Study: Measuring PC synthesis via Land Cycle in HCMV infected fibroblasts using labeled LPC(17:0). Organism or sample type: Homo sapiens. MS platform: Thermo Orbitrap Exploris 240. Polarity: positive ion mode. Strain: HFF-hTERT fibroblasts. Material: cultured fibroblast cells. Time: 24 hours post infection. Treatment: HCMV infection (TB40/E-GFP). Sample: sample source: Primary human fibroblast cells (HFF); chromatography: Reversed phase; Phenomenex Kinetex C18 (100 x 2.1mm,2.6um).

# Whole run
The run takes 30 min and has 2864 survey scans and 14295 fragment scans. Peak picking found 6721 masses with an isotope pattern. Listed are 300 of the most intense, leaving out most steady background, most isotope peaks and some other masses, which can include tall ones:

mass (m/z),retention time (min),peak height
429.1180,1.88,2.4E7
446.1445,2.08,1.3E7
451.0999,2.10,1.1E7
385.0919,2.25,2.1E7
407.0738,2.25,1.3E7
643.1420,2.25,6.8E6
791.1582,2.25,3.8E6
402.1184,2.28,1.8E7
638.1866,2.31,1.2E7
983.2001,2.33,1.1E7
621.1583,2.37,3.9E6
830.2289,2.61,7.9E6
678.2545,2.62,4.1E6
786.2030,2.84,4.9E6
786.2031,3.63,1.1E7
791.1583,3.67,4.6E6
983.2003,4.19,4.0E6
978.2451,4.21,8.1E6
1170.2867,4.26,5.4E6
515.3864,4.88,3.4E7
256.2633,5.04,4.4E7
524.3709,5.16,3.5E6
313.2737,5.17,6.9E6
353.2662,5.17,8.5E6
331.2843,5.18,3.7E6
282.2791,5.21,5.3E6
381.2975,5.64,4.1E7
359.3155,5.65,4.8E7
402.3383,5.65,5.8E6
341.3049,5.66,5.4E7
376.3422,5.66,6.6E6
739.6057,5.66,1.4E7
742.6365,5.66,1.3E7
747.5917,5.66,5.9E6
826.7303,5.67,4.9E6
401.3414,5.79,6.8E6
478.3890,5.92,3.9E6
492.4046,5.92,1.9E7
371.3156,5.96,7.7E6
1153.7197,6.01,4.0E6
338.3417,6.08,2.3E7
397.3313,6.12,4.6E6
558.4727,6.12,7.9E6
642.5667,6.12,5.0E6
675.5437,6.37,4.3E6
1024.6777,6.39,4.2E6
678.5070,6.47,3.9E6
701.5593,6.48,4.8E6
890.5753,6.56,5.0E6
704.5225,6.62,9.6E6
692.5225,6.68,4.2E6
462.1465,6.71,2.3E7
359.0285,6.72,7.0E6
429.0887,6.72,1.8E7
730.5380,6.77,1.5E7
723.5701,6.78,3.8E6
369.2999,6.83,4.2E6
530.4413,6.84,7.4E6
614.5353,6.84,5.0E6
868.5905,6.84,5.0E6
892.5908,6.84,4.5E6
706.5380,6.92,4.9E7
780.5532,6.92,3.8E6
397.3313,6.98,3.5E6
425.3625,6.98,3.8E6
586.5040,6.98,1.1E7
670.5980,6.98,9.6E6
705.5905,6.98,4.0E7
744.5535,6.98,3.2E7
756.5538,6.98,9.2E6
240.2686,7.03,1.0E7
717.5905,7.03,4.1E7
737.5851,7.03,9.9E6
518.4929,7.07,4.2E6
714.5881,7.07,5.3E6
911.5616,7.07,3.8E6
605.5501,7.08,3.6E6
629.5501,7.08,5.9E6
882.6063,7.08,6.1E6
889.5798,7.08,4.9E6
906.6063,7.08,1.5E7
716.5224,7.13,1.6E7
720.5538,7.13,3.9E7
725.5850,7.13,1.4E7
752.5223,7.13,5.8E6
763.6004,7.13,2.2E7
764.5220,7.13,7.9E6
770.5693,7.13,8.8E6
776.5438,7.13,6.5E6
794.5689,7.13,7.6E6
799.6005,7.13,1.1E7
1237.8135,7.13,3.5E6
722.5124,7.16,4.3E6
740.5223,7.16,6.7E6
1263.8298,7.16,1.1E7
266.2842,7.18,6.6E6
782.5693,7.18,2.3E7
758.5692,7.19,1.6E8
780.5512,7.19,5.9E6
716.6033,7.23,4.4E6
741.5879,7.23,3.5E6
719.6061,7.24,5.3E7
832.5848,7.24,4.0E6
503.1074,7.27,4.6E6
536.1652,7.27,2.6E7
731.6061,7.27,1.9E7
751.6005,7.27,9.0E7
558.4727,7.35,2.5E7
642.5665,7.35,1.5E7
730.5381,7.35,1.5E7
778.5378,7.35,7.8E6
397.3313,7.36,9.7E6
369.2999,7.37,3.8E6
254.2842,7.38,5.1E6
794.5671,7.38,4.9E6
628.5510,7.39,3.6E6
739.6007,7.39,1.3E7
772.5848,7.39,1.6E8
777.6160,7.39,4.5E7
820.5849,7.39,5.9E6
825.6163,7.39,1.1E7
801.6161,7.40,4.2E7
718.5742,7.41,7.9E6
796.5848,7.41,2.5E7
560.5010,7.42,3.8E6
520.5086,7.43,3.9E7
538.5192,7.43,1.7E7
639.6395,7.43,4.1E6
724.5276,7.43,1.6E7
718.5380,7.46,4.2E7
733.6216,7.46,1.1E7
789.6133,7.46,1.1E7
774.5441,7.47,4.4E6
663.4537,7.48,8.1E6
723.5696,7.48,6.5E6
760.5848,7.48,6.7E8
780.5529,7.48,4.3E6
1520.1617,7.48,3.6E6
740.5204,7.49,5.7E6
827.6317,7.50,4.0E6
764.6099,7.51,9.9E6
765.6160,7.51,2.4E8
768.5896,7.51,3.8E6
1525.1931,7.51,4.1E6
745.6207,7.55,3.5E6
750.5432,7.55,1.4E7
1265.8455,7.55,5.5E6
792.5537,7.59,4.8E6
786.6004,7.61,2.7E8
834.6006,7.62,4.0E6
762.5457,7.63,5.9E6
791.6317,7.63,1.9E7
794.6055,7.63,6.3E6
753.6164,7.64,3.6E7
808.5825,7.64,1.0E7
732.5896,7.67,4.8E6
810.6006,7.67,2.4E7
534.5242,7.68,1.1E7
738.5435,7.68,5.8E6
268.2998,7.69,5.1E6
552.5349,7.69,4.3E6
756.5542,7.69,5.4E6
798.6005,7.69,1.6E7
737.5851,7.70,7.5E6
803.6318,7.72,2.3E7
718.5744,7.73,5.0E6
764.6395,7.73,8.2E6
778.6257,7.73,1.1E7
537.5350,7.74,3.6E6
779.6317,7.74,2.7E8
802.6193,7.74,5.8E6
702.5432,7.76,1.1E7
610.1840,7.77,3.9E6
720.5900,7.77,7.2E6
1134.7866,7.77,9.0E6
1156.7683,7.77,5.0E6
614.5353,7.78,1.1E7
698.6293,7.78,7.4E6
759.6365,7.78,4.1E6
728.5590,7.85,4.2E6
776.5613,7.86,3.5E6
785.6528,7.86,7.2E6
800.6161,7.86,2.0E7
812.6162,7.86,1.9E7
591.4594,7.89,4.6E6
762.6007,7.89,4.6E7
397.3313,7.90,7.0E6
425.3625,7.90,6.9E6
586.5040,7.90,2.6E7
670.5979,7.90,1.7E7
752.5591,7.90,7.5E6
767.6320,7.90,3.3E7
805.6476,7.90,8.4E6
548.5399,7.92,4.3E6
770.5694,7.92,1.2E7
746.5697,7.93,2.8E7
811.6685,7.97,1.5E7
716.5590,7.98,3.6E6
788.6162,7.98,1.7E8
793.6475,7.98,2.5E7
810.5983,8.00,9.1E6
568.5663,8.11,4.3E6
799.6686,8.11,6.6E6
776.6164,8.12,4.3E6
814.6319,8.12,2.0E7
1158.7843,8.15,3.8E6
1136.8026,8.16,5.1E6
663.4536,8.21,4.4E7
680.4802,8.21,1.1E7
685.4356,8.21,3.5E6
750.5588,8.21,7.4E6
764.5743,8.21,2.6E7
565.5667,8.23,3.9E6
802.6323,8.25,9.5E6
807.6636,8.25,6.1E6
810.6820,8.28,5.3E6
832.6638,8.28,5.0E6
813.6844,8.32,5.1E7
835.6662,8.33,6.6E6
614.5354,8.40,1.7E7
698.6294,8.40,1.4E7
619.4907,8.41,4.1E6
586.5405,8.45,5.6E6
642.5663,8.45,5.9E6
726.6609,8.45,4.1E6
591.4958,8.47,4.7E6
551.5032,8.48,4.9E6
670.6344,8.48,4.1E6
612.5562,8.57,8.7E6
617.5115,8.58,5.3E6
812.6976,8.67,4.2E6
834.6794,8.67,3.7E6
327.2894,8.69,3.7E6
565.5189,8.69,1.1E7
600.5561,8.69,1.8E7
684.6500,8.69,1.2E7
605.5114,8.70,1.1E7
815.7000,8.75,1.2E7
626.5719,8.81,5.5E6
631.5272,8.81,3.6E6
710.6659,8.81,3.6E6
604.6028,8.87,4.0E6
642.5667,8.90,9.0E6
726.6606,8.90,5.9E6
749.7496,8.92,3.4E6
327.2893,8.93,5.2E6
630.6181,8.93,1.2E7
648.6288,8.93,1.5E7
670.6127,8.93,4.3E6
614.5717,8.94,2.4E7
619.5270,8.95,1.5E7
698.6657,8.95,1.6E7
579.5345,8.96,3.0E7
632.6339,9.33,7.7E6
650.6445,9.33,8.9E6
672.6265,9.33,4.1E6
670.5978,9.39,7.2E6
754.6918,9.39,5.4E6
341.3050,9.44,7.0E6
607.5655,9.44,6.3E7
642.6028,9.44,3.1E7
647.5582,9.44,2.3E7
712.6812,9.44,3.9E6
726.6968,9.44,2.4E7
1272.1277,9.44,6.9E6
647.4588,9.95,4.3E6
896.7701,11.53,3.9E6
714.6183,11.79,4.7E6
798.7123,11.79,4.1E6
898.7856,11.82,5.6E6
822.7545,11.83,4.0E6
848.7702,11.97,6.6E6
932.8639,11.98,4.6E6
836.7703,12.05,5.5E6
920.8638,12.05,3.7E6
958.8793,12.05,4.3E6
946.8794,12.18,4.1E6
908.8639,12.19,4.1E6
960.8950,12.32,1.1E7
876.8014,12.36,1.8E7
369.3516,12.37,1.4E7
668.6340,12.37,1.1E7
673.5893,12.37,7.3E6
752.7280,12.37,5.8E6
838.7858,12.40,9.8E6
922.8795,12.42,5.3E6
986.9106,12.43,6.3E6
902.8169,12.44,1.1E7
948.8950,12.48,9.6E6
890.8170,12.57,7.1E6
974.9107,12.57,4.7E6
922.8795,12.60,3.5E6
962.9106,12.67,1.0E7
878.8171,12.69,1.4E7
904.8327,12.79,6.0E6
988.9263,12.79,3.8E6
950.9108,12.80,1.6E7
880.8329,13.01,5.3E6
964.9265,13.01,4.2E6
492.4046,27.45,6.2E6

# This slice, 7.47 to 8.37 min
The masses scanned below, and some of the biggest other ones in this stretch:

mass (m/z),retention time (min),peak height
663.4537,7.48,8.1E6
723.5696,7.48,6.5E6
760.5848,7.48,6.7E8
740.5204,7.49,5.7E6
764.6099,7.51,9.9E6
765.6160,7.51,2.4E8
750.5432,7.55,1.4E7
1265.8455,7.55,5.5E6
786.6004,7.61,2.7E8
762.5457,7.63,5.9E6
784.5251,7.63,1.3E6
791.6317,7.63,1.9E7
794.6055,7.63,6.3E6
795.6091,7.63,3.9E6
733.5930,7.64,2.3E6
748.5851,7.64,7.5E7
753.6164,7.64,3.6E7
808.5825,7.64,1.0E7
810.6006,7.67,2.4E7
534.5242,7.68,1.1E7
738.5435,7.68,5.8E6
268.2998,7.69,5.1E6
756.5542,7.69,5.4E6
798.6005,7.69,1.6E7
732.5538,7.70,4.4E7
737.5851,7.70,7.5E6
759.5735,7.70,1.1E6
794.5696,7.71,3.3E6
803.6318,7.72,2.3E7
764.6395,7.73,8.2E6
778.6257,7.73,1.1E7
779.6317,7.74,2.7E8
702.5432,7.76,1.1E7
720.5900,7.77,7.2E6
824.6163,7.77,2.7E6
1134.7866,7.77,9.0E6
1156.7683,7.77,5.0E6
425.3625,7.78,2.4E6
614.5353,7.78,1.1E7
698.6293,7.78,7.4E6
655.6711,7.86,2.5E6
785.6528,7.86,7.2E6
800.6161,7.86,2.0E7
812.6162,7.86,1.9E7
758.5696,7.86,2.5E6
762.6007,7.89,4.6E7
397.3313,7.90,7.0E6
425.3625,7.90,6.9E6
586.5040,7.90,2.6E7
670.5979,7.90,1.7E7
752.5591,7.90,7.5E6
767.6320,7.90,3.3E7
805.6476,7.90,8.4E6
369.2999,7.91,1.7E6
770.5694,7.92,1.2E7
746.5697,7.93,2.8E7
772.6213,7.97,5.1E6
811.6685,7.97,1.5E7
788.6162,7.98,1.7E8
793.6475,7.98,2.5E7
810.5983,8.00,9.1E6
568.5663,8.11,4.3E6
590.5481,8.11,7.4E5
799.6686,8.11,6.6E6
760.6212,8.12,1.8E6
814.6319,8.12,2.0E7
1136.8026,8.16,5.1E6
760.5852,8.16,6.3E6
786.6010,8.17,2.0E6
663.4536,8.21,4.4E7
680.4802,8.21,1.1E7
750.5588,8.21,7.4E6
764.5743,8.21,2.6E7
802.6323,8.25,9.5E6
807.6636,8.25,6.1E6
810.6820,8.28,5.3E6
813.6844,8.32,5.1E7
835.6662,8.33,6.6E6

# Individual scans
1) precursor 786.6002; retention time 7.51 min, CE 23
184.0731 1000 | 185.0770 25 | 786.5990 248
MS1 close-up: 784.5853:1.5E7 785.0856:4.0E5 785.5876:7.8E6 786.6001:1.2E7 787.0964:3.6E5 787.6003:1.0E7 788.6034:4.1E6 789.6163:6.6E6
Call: phosphatidylcholine; PC 36:2; C44H84NO8P; [M+H]+.

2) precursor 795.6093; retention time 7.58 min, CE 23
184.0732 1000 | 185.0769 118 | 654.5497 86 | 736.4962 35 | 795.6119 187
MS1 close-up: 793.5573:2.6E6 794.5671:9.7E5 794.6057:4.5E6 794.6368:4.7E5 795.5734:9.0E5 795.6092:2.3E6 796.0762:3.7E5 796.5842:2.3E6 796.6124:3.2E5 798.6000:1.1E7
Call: Probably PC O-38:5, C46H84NO7P, as [M+H]+. The selected precursor is its M+1 isotope peak.

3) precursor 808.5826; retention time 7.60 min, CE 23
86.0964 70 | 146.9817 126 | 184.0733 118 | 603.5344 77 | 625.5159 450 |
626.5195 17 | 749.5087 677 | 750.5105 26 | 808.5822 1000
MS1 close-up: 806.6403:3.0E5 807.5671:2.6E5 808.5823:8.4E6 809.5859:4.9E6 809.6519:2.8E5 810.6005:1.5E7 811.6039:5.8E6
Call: Comes out with scan 1, and together they fit one molecule, C44H84NO8P, as [M+H]+ there and [M+Na]+ here. That would make the ion C44H84NNaO8P+.

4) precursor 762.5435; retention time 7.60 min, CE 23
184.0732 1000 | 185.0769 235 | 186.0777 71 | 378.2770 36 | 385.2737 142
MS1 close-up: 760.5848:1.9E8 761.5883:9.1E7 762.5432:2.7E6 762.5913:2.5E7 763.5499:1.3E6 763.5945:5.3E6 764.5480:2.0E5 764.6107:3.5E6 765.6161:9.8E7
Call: Tentative composition C44H77NO7P+. Class: Glycerophospholipids. The spectrum may be mixed.

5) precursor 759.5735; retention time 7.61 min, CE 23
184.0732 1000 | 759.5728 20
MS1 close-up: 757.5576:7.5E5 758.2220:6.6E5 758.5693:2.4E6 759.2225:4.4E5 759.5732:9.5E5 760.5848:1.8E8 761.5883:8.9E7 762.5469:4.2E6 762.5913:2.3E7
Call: Lipid PC 34:2 (C42H80NO8P, [M+H]+); chains and positions are not fixed. The selected precursor is its M+1 isotope peak.

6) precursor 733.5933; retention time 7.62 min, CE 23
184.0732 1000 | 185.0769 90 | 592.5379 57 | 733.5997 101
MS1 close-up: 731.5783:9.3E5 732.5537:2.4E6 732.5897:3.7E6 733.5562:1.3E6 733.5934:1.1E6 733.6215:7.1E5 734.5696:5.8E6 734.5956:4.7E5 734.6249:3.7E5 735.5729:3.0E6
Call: Lipid PC O-33:1 (C41H82NO7P, [M+H]+); chains and positions are not fixed. The selected precursor is its M+1 isotope peak. The spectrum may be mixed.

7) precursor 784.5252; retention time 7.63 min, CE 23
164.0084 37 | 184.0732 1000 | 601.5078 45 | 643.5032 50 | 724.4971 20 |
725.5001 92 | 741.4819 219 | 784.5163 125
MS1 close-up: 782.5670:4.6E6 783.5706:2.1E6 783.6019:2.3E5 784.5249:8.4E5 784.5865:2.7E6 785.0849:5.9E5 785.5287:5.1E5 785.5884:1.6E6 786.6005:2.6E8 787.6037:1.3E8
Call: Tentative composition C44H76NNaO7P+. The spectrum may be mixed.

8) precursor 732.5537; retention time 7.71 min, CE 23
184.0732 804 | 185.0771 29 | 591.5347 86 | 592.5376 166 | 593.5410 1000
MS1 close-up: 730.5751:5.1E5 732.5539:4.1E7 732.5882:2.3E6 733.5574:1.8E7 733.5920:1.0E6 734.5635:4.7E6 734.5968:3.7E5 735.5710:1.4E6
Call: The ion is C40H79NO8P+. Class: Glycerophospholipids.

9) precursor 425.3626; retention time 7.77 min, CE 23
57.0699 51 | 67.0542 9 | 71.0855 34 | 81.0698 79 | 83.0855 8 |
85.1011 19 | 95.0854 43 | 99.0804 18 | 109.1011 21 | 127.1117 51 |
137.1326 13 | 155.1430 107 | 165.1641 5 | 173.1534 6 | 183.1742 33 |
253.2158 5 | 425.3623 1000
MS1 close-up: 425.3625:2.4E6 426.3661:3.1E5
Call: The ion is C26H49O4+.

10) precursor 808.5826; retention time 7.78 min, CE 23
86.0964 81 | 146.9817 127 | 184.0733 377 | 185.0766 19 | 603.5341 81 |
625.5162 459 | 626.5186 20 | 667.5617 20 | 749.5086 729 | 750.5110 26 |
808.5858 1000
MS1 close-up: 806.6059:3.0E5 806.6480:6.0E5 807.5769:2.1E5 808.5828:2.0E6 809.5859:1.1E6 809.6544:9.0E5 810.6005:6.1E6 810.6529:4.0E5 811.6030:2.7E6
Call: This mass peaks at the same time as that of scan 1, and the two masses fit one molecule, C44H84NO8P, as [M+H]+ there and [M+Na]+ here. Lipid PC 36:2 (C44H84NO8P, [M+Na]+); chains and positions are not fixed. Another ion of the same compound would help confirm this.

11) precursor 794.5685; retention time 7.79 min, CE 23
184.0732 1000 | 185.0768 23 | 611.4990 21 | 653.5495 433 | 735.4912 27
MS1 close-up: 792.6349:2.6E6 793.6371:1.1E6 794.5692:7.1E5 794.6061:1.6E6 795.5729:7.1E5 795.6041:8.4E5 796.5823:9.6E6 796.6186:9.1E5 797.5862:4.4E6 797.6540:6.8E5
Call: The ion is C45H81NO8P+. Class: Glycerophospholipids.

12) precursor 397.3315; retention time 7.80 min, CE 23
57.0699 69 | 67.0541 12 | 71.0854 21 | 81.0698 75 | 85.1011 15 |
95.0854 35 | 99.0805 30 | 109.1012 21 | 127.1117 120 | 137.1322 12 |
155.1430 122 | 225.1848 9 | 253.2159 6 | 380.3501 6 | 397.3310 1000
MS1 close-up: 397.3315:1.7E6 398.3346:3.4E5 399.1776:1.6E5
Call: The ion is C24H45O4+. Class: Fatty Acyls. Possibly formed in the source.

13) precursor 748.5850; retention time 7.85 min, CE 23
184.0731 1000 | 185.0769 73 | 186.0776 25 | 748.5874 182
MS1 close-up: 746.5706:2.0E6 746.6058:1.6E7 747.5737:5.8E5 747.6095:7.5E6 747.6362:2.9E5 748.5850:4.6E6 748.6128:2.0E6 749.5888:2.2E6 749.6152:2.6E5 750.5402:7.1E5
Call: Ion C41H83NO8P+, likely [M+H]+ of C41H82NO8P; structure open. Class: Glycerophospholipids.

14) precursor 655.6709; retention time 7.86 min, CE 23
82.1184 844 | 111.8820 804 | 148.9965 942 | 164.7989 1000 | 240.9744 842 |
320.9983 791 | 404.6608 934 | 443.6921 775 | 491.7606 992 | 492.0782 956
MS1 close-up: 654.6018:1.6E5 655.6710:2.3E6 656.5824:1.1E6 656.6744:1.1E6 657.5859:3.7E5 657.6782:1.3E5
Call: Reads as inorganic or metal-containing ion.

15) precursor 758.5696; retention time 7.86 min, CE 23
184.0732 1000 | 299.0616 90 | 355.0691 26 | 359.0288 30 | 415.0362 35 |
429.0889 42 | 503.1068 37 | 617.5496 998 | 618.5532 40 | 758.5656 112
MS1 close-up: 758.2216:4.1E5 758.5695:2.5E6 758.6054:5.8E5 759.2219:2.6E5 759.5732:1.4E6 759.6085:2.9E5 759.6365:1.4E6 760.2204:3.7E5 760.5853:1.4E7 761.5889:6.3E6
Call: The ion is C42H81NO8P+. Class: Glycerophospholipids.

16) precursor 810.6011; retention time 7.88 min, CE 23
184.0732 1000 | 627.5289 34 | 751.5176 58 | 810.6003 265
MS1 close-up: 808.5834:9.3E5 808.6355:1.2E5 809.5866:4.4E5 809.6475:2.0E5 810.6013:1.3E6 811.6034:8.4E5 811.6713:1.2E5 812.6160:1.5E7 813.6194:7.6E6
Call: phosphatidylcholine; PC 38:4; C46H84NO8P; [M+H]+.

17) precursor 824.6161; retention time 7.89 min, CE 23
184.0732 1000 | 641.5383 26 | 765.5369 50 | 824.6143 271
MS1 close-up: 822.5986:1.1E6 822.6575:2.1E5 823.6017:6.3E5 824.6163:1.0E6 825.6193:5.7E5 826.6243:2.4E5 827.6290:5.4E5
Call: The ion is C47H87NO8P+. Class: Glycerophospholipids.

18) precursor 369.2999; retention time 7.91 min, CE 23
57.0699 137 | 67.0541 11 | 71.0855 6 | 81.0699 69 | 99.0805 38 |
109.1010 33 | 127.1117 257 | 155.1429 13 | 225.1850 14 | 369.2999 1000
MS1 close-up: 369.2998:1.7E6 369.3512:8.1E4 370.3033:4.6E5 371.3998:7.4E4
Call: The ion is C22H41O4+. Class: Fatty Acyls.

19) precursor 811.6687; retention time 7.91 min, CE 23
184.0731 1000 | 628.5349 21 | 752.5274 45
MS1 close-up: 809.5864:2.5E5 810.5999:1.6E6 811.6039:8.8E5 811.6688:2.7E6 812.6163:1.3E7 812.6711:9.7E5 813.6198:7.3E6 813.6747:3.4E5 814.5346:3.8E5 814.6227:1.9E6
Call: SM 42:3;O2, C47H91N2O6P, [M+H]+; sphingomyelin by its class-specific fragments. Sum composition; the individual chains are not resolved.

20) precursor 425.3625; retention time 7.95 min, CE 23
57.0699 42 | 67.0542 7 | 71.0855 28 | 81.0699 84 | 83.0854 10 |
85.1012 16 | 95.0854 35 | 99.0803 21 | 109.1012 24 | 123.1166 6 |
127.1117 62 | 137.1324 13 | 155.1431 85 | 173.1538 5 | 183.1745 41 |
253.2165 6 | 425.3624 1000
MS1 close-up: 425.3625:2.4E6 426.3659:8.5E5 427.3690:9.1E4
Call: The ion is C26H49O4+.

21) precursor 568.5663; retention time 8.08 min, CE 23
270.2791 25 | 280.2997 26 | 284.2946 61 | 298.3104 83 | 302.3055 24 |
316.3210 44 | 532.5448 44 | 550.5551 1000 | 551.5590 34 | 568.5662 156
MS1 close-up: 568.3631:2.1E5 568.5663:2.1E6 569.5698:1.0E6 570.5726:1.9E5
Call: Lipid Cer 36:0;O2 (C36H73NO3, [M+H]+), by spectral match. Sum composition; the individual chains are not resolved. Class: ceramide.

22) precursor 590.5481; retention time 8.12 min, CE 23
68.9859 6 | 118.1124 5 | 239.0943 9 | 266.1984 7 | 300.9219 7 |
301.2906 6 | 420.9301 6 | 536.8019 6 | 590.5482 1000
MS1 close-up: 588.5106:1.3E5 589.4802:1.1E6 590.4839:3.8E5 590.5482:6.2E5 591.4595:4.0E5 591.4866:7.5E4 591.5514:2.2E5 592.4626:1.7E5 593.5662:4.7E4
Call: Elutes with scan 21, and the two masses fit one molecule, C36H73NO3, as [M+H]+ there and [M+Na]+ here. So this ion is probably C36H73NNaO3+.

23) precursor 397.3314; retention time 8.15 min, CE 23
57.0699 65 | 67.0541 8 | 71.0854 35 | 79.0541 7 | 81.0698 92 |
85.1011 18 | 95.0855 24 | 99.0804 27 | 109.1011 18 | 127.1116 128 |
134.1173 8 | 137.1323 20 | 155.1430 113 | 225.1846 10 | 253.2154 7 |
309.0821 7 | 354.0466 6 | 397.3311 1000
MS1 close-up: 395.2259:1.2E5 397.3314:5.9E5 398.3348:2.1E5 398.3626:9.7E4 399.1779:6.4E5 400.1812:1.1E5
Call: The ion is C24H45O4+. Class: Fatty Acyls. Possibly formed in the source.

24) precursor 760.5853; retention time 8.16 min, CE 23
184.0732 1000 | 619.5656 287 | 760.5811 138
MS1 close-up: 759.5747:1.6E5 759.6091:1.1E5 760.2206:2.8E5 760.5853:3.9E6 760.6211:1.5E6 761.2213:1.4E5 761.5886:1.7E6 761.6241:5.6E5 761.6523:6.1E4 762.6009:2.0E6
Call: The ion is C42H83NO8P+. Class: Glycerophospholipids.

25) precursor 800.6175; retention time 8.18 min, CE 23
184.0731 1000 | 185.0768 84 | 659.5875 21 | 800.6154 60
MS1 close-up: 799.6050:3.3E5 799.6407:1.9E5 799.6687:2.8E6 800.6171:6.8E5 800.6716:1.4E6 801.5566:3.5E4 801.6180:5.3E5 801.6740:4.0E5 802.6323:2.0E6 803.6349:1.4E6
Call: Ion C45H87NO8P+, likely [M+H]+ of C45H86NO8P; structure open. Class: Glycerophospholipids.

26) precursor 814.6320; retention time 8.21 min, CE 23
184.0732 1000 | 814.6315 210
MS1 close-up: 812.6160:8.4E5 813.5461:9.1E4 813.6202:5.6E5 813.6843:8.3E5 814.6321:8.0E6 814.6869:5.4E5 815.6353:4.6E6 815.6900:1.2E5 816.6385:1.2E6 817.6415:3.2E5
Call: Ion C46H89NO8P+, likely [M+H]+ of C46H88NO8P; structure open. Class: Glycerophospholipids.

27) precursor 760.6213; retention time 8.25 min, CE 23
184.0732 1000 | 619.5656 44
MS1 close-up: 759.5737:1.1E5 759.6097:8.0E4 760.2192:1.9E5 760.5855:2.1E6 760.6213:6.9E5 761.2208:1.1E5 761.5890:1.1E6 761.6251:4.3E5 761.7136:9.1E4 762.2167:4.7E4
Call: Lipid PC O-35:1 (C43H86NO7P, [M+H]+); chains and positions are not fixed.

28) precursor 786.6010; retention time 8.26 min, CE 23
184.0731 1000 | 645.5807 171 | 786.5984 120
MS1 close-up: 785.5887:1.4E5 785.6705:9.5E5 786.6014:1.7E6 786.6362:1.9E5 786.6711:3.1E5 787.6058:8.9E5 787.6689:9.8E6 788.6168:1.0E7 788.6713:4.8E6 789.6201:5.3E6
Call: The ion is C44H85NO8P+. Class: Glycerophospholipids.

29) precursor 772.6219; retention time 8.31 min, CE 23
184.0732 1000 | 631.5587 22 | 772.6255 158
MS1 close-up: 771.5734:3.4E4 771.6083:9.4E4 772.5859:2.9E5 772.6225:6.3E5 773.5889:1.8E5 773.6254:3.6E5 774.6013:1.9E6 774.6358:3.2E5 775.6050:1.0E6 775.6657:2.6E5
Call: Lipid: PC O-36:2 (C44H86NO7P, [M+H]+). Sum composition; the individual chains are not resolved.

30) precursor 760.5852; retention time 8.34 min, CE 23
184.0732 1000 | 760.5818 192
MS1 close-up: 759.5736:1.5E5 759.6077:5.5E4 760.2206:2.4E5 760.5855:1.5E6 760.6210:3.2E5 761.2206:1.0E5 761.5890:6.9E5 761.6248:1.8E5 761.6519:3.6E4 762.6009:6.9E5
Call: Ion C42H83NO8P+, likely [M+H]+ of C42H82NO8P; structure open. Class: Glycerophospholipids.

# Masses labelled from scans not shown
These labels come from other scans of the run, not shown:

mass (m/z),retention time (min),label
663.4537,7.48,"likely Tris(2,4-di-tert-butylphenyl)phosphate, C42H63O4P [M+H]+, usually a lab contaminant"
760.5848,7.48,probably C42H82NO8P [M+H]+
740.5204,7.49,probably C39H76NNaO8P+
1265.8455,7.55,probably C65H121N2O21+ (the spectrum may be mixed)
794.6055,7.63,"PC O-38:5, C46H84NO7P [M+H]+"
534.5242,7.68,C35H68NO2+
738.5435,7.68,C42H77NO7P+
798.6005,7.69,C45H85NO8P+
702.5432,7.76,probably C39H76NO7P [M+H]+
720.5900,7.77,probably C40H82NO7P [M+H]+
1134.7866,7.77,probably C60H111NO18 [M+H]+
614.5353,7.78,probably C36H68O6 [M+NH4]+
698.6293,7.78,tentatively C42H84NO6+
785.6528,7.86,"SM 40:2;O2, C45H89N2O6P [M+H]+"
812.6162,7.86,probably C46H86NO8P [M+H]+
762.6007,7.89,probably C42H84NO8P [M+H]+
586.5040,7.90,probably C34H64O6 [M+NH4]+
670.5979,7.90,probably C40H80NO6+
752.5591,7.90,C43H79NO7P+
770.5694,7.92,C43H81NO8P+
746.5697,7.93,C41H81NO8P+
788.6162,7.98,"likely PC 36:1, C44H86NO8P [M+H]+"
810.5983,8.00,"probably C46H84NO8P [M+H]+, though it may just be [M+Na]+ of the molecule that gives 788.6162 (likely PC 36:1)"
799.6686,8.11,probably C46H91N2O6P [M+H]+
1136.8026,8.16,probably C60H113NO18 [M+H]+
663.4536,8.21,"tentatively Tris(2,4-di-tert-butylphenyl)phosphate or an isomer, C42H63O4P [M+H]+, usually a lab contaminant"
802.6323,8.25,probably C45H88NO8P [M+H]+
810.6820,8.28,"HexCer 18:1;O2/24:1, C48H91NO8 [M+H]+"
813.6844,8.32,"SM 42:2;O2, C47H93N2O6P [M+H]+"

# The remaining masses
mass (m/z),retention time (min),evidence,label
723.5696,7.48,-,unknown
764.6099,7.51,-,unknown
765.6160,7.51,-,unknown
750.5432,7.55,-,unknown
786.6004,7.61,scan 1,"PC 36:2, C44H84NO8P [M+H]+"
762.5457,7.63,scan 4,tentatively C44H77NO7P+ (the spectrum may be mixed)
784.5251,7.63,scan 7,tentatively C44H76NNaO7P+ (the spectrum may be mixed)
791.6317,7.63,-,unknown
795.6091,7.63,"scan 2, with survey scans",probably an isotope peak of 794.6055
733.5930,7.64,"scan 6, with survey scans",probably an isotope peak of 732.5896
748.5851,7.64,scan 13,probably C41H82NO8P [M+H]+
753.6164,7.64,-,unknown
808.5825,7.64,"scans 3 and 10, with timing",probably [M+Na]+ of the molecule that gives 786.6004 (PC 36:2)
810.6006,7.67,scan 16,"PC 38:4, C46H84NO8P [M+H]+"
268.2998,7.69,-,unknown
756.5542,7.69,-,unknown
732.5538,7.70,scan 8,C40H79NO8P+
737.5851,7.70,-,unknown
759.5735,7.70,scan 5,perhaps an isotope peak of C42H81NO8P+
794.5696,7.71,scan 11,C45H81NO8P+
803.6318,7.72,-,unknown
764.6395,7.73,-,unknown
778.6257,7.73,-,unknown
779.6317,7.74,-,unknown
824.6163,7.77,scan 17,C47H87NO8P+
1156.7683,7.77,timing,probably [M+Na]+ of the molecule that gives 1134.7866 (C60H111NO18)
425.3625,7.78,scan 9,C26H49O4+
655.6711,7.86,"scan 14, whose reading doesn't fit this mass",unknown
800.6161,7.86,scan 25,probably C45H86NO8P [M+H]+
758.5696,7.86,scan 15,C42H81NO8P+
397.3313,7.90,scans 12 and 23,C24H45O4+
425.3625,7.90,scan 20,C26H49O4+
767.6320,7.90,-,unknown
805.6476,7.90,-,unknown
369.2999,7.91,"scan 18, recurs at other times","C22H41O4+ (perhaps background, or a peak's tail)"
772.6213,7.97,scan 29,"PC O-36:2, C44H86NO7P [M+H]+"
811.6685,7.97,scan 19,"SM 42:3;O2, C47H91N2O6P [M+H]+"
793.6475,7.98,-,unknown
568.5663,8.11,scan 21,"putatively Cer 36:0;O2, C36H73NO3 [M+H]+"
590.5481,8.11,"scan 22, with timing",probably [M+Na]+ of the molecule that gives 568.5663 (putatively Cer 36:0;O2)
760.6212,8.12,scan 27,"PC O-35:1, C43H86NO7P [M+H]+"
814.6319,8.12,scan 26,probably C46H88NO8P [M+H]+
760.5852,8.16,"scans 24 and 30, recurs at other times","probably C42H82NO8P [M+H]+ (perhaps background, or a peak's tail)"
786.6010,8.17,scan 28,C44H85NO8P+
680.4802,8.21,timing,"probably [M+NH4]+ of the molecule that gives 663.4536 (tentatively Tris(2,4-di-tert-butylphenyl)phosphate or an isomer), usually a lab contaminant"
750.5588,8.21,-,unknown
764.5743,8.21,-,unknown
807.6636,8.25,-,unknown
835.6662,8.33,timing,probably [M+Na]+ of the molecule that gives 813.6844 (SM 42:2;O2)

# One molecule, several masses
- At 7.61 min, 2 masses probably come from one molecule, PC 36:2 (C44H84NO8P): 786.6004 [M+H]+ and 808.5825 [M+Na]+.
- At 7.77 min, 2 masses probably come from one molecule, C60H111NO18: 1134.7866 [M+H]+ and 1156.7683 [M+Na]+.
- At 8.11 min, 2 masses probably come from one molecule, putatively Cer 36:0;O2 (C36H73NO3): 568.5663 [M+H]+ and 590.5481 [M+Na]+.
- At 8.21 min, 2 masses probably come from one molecule, tentatively Tris(2,4-di-tert-butylphenyl)phosphate or an isomer (C42H63O4P), usually a lab contaminant: 663.4536 [M+H]+ and 680.4802 [M+NH4]+.
- At 8.32 min, 2 masses probably come from one molecule, SM 42:2;O2 (C47H93N2O6P): 813.6844 [M+H]+ and 835.6662 [M+Na]+.